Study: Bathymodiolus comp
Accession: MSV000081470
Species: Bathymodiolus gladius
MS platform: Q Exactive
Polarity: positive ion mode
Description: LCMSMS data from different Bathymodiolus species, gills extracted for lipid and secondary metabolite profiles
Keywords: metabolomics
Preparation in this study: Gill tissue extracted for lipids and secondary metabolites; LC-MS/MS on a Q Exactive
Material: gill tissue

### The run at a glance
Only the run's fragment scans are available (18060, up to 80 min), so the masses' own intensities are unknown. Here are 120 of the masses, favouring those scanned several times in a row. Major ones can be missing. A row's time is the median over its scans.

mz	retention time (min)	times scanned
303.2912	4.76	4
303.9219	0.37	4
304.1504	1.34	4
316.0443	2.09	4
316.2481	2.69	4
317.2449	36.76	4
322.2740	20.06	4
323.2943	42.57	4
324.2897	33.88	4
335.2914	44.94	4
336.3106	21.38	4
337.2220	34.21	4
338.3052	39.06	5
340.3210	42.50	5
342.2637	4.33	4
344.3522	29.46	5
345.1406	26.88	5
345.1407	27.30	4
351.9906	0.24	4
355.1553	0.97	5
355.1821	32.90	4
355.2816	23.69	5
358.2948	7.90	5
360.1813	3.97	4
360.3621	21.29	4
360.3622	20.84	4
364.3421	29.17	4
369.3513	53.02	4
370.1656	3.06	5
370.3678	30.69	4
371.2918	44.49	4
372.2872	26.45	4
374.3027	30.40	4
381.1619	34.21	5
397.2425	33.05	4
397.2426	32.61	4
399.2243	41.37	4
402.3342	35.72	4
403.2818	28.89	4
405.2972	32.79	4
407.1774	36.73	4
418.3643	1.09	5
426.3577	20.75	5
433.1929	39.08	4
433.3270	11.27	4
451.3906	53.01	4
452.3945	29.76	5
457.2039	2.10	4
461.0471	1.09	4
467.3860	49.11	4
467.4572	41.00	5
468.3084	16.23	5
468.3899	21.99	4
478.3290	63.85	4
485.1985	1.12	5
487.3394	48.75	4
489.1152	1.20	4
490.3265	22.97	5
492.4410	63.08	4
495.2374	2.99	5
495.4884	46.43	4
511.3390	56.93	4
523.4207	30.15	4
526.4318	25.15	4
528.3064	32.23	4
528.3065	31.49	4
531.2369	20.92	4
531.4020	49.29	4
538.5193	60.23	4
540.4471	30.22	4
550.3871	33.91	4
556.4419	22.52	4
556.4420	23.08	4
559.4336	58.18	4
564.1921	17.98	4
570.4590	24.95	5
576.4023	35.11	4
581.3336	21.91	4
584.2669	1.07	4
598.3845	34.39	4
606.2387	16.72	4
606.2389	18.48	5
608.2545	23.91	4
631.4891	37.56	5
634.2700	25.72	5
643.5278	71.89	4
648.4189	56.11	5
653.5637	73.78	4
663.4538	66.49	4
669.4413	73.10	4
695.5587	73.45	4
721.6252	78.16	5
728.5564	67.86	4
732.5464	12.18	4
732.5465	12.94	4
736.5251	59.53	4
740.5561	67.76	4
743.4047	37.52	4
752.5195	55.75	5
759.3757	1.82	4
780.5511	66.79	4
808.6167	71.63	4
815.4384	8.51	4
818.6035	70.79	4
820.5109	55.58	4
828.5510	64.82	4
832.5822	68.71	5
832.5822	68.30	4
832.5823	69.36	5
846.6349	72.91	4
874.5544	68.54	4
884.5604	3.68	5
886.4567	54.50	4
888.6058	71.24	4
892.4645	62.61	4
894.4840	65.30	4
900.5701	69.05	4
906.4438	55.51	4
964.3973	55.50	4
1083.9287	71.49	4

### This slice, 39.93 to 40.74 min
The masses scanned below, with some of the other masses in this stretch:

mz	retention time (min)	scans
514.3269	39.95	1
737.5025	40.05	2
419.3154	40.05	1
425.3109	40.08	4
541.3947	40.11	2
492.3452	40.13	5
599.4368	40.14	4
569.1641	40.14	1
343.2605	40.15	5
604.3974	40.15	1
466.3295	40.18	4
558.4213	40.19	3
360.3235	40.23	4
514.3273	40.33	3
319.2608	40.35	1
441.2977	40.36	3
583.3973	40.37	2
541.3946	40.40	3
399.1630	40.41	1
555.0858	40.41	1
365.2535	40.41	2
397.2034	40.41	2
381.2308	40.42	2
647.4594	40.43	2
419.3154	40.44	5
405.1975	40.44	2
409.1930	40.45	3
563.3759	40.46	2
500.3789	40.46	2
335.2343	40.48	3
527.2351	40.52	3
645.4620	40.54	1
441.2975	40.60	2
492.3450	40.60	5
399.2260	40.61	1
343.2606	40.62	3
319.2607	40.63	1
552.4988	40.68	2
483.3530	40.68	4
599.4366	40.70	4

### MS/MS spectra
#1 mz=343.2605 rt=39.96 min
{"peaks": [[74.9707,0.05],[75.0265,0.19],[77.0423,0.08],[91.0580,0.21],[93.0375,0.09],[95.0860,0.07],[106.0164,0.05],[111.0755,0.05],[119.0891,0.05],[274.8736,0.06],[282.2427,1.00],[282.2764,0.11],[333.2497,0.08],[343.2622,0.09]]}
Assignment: Best ion formula, uncertain: C18H35N2O4+. A better scan would help confirm this.
Peaks: 95.0860 C7H11+ | 282.2427 C17H32NO2+ | 343.2622 C18H35N2O4+ precursor

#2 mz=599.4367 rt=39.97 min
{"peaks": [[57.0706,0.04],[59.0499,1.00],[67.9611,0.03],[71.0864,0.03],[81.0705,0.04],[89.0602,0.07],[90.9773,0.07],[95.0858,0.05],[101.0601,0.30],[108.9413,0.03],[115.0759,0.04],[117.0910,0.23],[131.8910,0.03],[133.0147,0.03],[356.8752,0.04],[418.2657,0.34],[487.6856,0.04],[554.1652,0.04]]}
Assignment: [M+H]+ of C30H62O11; a weak lead is CC(O)COC(C)COC(C)COC(C)COC(C)COCC(C)OCC(C)OCC(C)OCC(C)OCC(C)O or something close to it. Class: Organooxygen compounds.
Peaks: 57.0706 C4H9+ | 59.0499 C3H7O+ | 89.0602 C4H9O2+ | 95.0858 C7H11+ | 101.0601 C5H9O2+ | 115.0759 C6H11O2+ | 117.0910 C6H13O2+

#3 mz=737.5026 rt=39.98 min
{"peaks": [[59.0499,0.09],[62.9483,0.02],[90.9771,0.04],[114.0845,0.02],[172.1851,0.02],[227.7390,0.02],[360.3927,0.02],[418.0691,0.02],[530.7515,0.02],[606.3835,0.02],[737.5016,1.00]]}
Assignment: Best ion formula, uncertain: C36H74NaO13+. A better scan would help confirm this.

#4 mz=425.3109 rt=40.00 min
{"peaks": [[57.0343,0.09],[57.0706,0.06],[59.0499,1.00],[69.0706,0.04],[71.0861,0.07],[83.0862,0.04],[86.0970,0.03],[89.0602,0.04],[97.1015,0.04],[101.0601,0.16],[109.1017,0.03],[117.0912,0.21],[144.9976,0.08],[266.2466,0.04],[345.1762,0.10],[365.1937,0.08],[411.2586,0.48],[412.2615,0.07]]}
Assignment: [M+H]+ of C21H44O8; probably PPG (7), CC(O)COC(C)COC(C)COC(C)COC(C)COC(C)COC(C)CO or a near isomer. Class: Organooxygen compounds.
Peaks: 57.0343 C3H5O+ | 57.0706 C4H9+ | 59.0499 C3H7O+ | 69.0706 C5H9+ | 71.0861 C5H11+ | 89.0602 C4H9O2+ | 97.1015 C7H13+ | 101.0601 C5H9O2+ | 117.0912 C6H13O2+
Structure candidates for C21H44O8 [M+H]+, most likely first: PPG (7), CC(O)COC(C)COC(C)COC(C)COC(C)COC(C)COC(C)CO 33% | CC(O)COCC(C)OCC(C)OCC(C)OCC(C)OCC(C)OCC(C)O 6% | other 61%

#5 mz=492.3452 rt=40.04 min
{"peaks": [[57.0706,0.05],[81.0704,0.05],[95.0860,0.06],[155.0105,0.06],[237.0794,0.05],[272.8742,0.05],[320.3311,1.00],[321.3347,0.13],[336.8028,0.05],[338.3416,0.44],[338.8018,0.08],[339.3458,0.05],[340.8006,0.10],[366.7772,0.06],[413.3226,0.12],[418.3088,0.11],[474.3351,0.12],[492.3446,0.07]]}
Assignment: The ion is C25H51NO6P+.

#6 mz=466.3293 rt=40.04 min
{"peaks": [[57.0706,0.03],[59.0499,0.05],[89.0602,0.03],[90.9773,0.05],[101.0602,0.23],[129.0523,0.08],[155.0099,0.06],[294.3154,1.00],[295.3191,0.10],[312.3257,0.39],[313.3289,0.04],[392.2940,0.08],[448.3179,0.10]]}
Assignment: The ion is C23H49NO6P+.

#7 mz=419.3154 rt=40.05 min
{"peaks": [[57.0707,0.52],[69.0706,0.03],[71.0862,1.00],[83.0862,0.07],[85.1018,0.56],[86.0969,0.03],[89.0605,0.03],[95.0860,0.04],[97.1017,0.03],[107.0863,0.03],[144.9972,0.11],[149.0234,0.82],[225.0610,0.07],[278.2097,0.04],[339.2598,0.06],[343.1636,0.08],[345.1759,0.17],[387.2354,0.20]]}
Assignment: Candidate ion formulas, none certain: C26H43O4+ 0.75. Under C26H43O4+: assigned ions: 149.0234 C8H5O3+, 85.1018 C6H13+, 83.0862 C6H11+, 71.0862 C5H11+, 57.0707 C4H9+.

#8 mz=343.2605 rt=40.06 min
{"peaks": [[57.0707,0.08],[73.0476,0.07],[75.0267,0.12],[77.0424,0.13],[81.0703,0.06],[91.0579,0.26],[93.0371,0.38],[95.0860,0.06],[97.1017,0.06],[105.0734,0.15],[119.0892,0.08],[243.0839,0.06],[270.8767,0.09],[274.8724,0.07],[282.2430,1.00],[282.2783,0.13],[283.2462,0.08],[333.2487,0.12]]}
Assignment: Best ion formula, uncertain: C18H35N2O4+.

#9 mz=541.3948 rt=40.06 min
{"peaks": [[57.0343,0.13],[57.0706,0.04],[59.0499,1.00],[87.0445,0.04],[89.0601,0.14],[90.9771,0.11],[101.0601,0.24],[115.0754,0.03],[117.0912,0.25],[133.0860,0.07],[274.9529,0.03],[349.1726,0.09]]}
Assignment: Tentatively PPG (9), CC(O)COC(C)COC(C)COC(C)COC(C)COC(C)COC(C)COC(C)COC(C)CO (C27H56O10, [M+H]+). Class: Organooxygen compounds.
Peaks: 57.0343 C3H5O+ | 59.0499 C3H7O+ | 89.0601 C4H9O2+ | 101.0601 C5H9O2+ | 117.0912 C6H13O2+ | 133.0860 C6H13O3+
Structure candidates for C27H56O10 [M+H]+, most likely first: PPG (9), CC(O)COC(C)COC(C)COC(C)COC(C)COC(C)COC(C)COC(C)COC(C)CO 62% | other 38%

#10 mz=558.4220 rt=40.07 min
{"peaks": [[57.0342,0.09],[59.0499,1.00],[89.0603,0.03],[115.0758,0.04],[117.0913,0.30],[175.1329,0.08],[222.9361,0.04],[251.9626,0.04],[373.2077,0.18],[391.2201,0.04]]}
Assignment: Tentatively PPG (9), CC(O)COC(C)COC(C)COC(C)COC(C)COC(C)COC(C)COC(C)COC(C)CO (C27H56O10, [M+NH4]+). Class: Organooxygen compounds.
Peaks: 57.0342 C3H5O+ | 59.0499 C3H7O+ | 117.0913 C6H13O2+ | 175.1329 C9H19O3+ | 373.2077 C15H33O10+
Structure candidates for C27H56O10 [M+NH4]+, most likely first: PPG (9), CC(O)COC(C)COC(C)COC(C)COC(C)COC(C)COC(C)COC(C)COC(C)CO 57% | other 43%

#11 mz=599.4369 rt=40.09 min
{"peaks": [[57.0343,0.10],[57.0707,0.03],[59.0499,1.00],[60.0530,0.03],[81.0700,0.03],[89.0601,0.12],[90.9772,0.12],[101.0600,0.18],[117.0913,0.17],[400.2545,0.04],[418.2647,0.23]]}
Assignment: [M+H]+ of C30H62O11; a weak lead is CC(O)COC(C)COC(C)COC(C)COC(C)COCC(C)OCC(C)OCC(C)OCC(C)OCC(C)O or something close to it. Class: Organooxygen compounds.
Peaks: 57.0343 C3H5O+ | 59.0499 C3H7O+ | 89.0601 C4H9O2+ | 101.0600 C5H9O2+ | 117.0913 C6H13O2+

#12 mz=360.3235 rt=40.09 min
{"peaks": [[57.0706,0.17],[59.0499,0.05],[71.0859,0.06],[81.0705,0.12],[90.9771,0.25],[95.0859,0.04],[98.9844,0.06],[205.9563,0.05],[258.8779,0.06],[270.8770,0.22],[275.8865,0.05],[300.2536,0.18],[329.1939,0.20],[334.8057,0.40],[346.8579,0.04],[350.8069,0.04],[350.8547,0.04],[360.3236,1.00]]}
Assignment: The ion is C22H43NNaO+. This ion alone may not settle the call.

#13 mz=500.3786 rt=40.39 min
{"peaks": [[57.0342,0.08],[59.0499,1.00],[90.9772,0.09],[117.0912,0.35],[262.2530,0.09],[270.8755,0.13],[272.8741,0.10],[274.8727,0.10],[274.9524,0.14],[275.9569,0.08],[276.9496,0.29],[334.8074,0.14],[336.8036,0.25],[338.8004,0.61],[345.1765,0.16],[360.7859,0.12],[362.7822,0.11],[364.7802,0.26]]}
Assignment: Best ion formula, uncertain: C24H54NO9+. This ion alone may not settle the call. Much of the strong signal is not assigned to this ion.

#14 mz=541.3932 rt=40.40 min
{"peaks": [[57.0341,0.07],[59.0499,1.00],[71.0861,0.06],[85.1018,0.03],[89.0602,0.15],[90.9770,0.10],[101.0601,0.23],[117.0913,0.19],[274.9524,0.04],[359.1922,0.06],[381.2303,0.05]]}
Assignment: Tentatively PPG (9), CC(O)COC(C)COC(C)COC(C)COC(C)COC(C)COC(C)COC(C)COC(C)CO (C27H56O10, [M+H]+). Class: Organooxygen compounds.
Peaks: 57.0341 C3H5O+ | 59.0499 C3H7O+ | 71.0861 C5H11+ | 89.0602 C4H9O2+ | 101.0601 C5H9O2+ | 117.0913 C6H13O2+ | 359.1922 C14H31O10+
Structure candidates for C27H56O10 [M+H]+, most likely first: PPG (9), CC(O)COC(C)COC(C)COC(C)COC(C)COC(C)COC(C)COC(C)COC(C)CO 62% | other 38%

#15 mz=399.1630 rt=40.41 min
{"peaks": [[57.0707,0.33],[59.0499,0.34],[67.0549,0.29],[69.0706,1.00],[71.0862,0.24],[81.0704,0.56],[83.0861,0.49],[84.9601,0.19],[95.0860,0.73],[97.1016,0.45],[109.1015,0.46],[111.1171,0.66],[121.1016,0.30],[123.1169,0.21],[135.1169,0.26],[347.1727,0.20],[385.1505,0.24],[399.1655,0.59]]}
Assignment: Small ions: 135.1169 C10H15+, 123.1169 C9H15+, 121.1016 C9H13+, 111.1171 C8H15+, 109.1015 C8H13+, 97.1016 C7H13+, 95.0860 C7H11+, 83.0861 C6H11+, 81.0704 C6H9+, 71.0862 C5H11+, 69.0706 C5H9+, 67.0549 C5H7+.

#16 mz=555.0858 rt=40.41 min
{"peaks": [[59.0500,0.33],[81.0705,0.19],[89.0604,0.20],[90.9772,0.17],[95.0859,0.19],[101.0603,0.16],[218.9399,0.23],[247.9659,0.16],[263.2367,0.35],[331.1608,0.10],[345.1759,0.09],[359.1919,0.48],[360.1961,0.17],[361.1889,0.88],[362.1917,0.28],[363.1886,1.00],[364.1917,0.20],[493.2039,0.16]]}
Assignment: Small ions: 101.0603 C5H9O2+, 95.0859 C7H11+, 89.0604 C4H9O2+, 81.0705 C6H9+. Commonly read as 89.0604 (polyethylene glycol unit), though other structures fit.

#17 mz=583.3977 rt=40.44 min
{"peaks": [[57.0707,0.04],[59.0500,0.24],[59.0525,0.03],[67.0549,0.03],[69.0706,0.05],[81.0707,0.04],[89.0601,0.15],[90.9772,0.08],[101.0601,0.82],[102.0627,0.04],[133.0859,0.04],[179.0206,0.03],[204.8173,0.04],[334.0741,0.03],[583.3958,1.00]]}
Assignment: Small ions: 101.0601 C5H9O2+, 89.0601 C4H9O2+, 69.0706 C5H9+. Commonly read as 89.0601 (polyethylene glycol unit), though other structures fit.

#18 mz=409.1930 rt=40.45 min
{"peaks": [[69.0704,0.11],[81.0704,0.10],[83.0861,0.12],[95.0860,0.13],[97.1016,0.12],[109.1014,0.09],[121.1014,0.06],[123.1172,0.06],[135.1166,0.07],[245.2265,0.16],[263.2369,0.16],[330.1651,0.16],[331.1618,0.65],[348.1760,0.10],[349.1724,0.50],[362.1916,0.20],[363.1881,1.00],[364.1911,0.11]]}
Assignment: Losses from the precursor: CH2O2 to 363.1881, C2H4O2 to 349.1724. Small ions: 123.1172 C9H15+, 121.1014 C9H13+, 109.1014 C8H13+, 97.1016 C7H13+, 95.0860 C7H11+, 83.0861 C6H11+, 81.0704 C6H9+, 69.0704 C5H9+.

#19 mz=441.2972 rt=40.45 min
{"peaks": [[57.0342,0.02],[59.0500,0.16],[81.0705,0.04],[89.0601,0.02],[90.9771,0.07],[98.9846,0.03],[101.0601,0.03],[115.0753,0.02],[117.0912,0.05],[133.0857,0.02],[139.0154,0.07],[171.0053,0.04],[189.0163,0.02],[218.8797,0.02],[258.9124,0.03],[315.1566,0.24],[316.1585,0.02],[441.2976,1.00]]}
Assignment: Best ion formula, uncertain: C26H42NaO4+.
Peaks: 57.0342 C3H5O+ | 59.0500 C3H7O+ | 81.0705 C6H9+ | 101.0601 C5H9O2+ | 115.0753 C6H11O2+ | 117.0912 C6H13O2+ | 189.0163 C8H6NaO4+ | 441.2976 C26H42NaO4+ precursor

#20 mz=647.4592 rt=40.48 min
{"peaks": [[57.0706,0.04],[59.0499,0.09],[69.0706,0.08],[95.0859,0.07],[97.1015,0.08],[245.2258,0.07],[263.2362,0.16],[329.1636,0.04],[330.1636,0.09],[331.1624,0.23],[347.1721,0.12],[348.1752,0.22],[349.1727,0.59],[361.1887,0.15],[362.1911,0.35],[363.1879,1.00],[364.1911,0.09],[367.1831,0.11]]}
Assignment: Small ions: 97.1015 C7H13+, 95.0859 C7H11+, 69.0706 C5H9+.

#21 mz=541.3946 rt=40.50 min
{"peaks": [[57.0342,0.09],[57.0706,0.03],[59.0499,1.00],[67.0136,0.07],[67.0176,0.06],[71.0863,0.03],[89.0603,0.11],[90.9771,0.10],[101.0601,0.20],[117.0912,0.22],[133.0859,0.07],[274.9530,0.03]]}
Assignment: Tentatively PPG (9), CC(O)COC(C)COC(C)COC(C)COC(C)COC(C)COC(C)COC(C)COC(C)CO (C27H56O10, [M+H]+). Class: Organooxygen compounds.
Peaks: 57.0342 C3H5O+ | 59.0499 C3H7O+ | 67.0176 C4H3O+ | 89.0603 C4H9O2+ | 101.0601 C5H9O2+ | 117.0912 C6H13O2+ | 133.0859 C6H13O3+
Structure candidates for C27H56O10 [M+H]+, most likely first: PPG (9), CC(O)COC(C)COC(C)COC(C)COC(C)COC(C)COC(C)COC(C)COC(C)CO 62% | other 38%

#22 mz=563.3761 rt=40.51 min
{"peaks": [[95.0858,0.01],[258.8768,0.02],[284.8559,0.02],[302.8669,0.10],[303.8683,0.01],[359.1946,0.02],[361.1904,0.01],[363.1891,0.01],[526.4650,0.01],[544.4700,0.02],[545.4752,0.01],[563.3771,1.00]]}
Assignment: The ion is C27H56NaO10+. This ion alone may not settle the call.

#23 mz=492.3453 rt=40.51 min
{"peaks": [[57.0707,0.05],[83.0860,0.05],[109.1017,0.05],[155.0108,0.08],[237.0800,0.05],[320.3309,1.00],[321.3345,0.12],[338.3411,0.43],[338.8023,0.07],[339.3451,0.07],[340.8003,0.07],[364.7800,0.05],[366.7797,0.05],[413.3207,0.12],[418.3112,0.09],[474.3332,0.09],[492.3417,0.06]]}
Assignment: The ion is C25H51NO6P+.

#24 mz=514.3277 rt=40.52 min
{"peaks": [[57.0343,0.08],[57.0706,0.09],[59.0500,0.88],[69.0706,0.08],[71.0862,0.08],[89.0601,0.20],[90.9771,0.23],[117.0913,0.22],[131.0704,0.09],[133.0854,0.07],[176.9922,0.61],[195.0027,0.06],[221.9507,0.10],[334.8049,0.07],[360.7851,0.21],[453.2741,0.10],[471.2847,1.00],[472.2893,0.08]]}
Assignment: A weak lead: LPE O-20:2, C25H50NO6P, [M+Na]+.
Peaks: 57.0343 C3H5O+ | 57.0706 C4H9+ | 59.0500 C3H7O+ | 69.0706 C5H9+ | 71.0862 C5H11+ | 117.0913 C6H13O2+ | 131.0704 C6H11O3+ | 176.9922 C3H7NaO5P+ | 195.0027 C3H9NaO6P+ | 453.2741 C23H43NaO5P+ | 471.2847 C23H45NaO6P+

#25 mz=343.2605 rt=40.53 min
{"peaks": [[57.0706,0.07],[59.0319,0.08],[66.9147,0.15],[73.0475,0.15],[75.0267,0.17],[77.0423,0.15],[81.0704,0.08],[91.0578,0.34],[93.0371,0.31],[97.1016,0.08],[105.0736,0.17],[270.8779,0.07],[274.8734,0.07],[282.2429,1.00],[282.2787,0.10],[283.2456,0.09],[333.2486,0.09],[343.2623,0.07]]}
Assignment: Best ion formula, uncertain: C18H35N2O4+. Much of the strong signal is not assigned to this ion.

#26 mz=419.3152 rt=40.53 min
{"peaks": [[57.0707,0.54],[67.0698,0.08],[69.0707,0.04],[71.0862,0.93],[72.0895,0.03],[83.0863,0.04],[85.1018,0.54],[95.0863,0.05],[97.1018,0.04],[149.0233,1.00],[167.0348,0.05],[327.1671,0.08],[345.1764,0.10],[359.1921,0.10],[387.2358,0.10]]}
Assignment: Candidate ion formulas, none certain: C26H43O4+ 0.80. Top candidate: [M+H]+ of C26H42O4. Under C26H43O4+: assigned ions: 167.0348 C8H7O4+, 149.0233 C8H5O3+, 95.0863 C7H11+, 85.1018 C6H13+, 83.0863 C6H11+, 71.0862 C5H11+, 69.0707 C5H9+, 57.0707 C4H9+.

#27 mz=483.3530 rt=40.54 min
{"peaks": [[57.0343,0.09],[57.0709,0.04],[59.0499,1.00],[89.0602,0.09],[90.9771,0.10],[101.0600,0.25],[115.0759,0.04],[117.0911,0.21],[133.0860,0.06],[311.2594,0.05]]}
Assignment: [M+H]+ of C24H50O9; probably PPG (8), CC(O)COC(C)COC(C)COC(C)COC(C)COC(C)COC(C)COC(C)CO or a near isomer. Class: Organooxygen compounds.
Peaks: 57.0343 C3H5O+ | 59.0499 C3H7O+ | 89.0602 C4H9O2+ | 101.0600 C5H9O2+ | 115.0759 C6H11O2+ | 117.0911 C6H13O2+ | 133.0860 C6H13O3+
Structure candidates for C24H50O9 [M+H]+, most likely first: PPG (8), CC(O)COC(C)COC(C)COC(C)COC(C)COC(C)COC(C)COC(C)CO 23% | CC(O)COC(C)COC(C)COC(C)COCC(C)OCC(C)OCC(C)OCC(C)O 13% | other 64%

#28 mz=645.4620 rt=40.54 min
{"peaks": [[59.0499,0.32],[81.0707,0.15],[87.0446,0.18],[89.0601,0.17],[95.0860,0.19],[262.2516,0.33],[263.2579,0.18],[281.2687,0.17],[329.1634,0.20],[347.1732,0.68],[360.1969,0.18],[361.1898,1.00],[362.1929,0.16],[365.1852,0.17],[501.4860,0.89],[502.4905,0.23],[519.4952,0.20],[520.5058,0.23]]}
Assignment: Small ions: 95.0860 C7H11+, 89.0601 C4H9O2+, 87.0446 C4H7O2+. Commonly read as 89.0601 (polyethylene glycol unit), though other structures fit.

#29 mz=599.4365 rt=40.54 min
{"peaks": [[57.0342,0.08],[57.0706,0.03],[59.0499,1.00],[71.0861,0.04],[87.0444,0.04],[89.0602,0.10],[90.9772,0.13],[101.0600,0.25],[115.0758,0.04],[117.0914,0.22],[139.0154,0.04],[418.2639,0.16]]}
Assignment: [M+H]+ of C30H62O11; a weak lead is CC(O)COC(C)COC(C)COC(C)COC(C)COCC(C)OCC(C)OCC(C)OCC(C)OCC(C)O or something close to it. Class: Organooxygen compounds.
Peaks: 57.0342 C3H5O+ | 59.0499 C3H7O+ | 89.0602 C4H9O2+ | 101.0600 C5H9O2+ | 115.0758 C6H11O2+ | 117.0914 C6H13O2+

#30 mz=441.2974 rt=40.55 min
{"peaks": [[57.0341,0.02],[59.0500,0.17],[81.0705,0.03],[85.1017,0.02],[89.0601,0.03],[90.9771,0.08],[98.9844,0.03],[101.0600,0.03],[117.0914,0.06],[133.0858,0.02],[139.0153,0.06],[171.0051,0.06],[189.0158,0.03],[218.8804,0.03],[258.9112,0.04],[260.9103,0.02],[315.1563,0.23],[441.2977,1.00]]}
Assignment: Best ion formula, uncertain: C26H42NaO4+.
Peaks: 57.0341 C3H5O+ | 59.0500 C3H7O+ | 81.0705 C6H9+ | 85.1017 C6H13+ | 101.0600 C5H9O2+ | 117.0914 C6H13O2+ | 189.0158 C8H6NaO4+ | 441.2977 C26H42NaO4+ precursor

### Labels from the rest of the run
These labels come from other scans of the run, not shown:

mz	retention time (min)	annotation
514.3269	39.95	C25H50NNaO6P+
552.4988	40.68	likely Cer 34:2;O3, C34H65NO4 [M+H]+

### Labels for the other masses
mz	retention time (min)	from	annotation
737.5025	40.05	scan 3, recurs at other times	tentatively C36H74NaO13+ (perhaps background, or a peak's tail)
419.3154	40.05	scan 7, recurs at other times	not assigned (perhaps background, or a peak's tail)
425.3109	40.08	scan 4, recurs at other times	likely PPG (7) or an isomer, C21H44O8 [M+H]+, usually a lab contaminant (perhaps background, or a peak's tail)
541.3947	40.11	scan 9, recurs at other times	tentatively PPG (9), C27H56O10 [M+H]+, usually a lab contaminant (perhaps background, or a peak's tail)
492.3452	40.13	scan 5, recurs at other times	probably C25H51NO6P+ (perhaps background, or a peak's tail)
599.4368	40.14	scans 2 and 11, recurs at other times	tentatively CC(O)COC(C)COC(C)COC(C)COC(C)COCC(C)OCC(C)OCC(C)OCC(C)OCC(C)O or an isomer, C30H62O11 [M+H]+, usually a lab contaminant (perhaps background, or a peak's tail)
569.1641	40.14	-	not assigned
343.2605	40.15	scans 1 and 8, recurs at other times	tentatively C18H35N2O4+ (perhaps background, or a peak's tail)
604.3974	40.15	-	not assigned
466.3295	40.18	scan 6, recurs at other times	probably C23H49NO6P+ (perhaps background, or a peak's tail)
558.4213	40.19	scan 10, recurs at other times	tentatively PPG (9), C27H56O10 [M+NH4]+, usually a lab contaminant (perhaps background, or a peak's tail)
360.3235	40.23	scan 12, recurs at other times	probably C22H43NNaO+ (perhaps background, or a peak's tail)
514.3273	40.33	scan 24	tentatively LPE O-20:2, C25H50NO6P [M+Na]+
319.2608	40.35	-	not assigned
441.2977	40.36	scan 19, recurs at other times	tentatively C26H42NaO4+ (perhaps background, or a peak's tail)
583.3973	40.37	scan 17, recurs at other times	not assigned (perhaps background, or a peak's tail)
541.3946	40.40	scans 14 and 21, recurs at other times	tentatively PPG (9), C27H56O10 [M+H]+, usually a lab contaminant (perhaps background, or a peak's tail)
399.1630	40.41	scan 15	not assigned
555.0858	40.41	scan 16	not assigned
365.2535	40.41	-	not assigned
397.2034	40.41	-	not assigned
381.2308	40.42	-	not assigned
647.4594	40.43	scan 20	not assigned
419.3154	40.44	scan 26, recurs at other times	not assigned (perhaps background, or a peak's tail)
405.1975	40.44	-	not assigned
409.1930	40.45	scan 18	not assigned
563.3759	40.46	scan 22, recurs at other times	probably C27H56NaO10+ (perhaps background, or a peak's tail)
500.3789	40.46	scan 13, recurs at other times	tentatively C24H54NO9+ (the spectrum may be mixed) (perhaps background, or a peak's tail)
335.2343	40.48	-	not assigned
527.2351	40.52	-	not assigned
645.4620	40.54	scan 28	not assigned
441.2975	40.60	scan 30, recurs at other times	tentatively C26H42NaO4+ (perhaps background, or a peak's tail)
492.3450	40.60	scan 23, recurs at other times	probably C25H51NO6P+ (perhaps background, or a peak's tail)
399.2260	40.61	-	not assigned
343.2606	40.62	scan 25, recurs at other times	tentatively C18H35N2O4+ (the spectrum may be mixed) (perhaps background, or a peak's tail)
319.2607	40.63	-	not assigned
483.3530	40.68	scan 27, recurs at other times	likely PPG (8) or an isomer, C24H50O9 [M+H]+, usually a lab contaminant (perhaps background, or a peak's tail)
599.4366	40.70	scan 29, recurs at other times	tentatively CC(O)COC(C)COC(C)COC(C)COC(C)COCC(C)OCC(C)OCC(C)OCC(C)OCC(C)O or an isomer, C30H62O11 [M+H]+, usually a lab contaminant (perhaps background, or a peak's tail)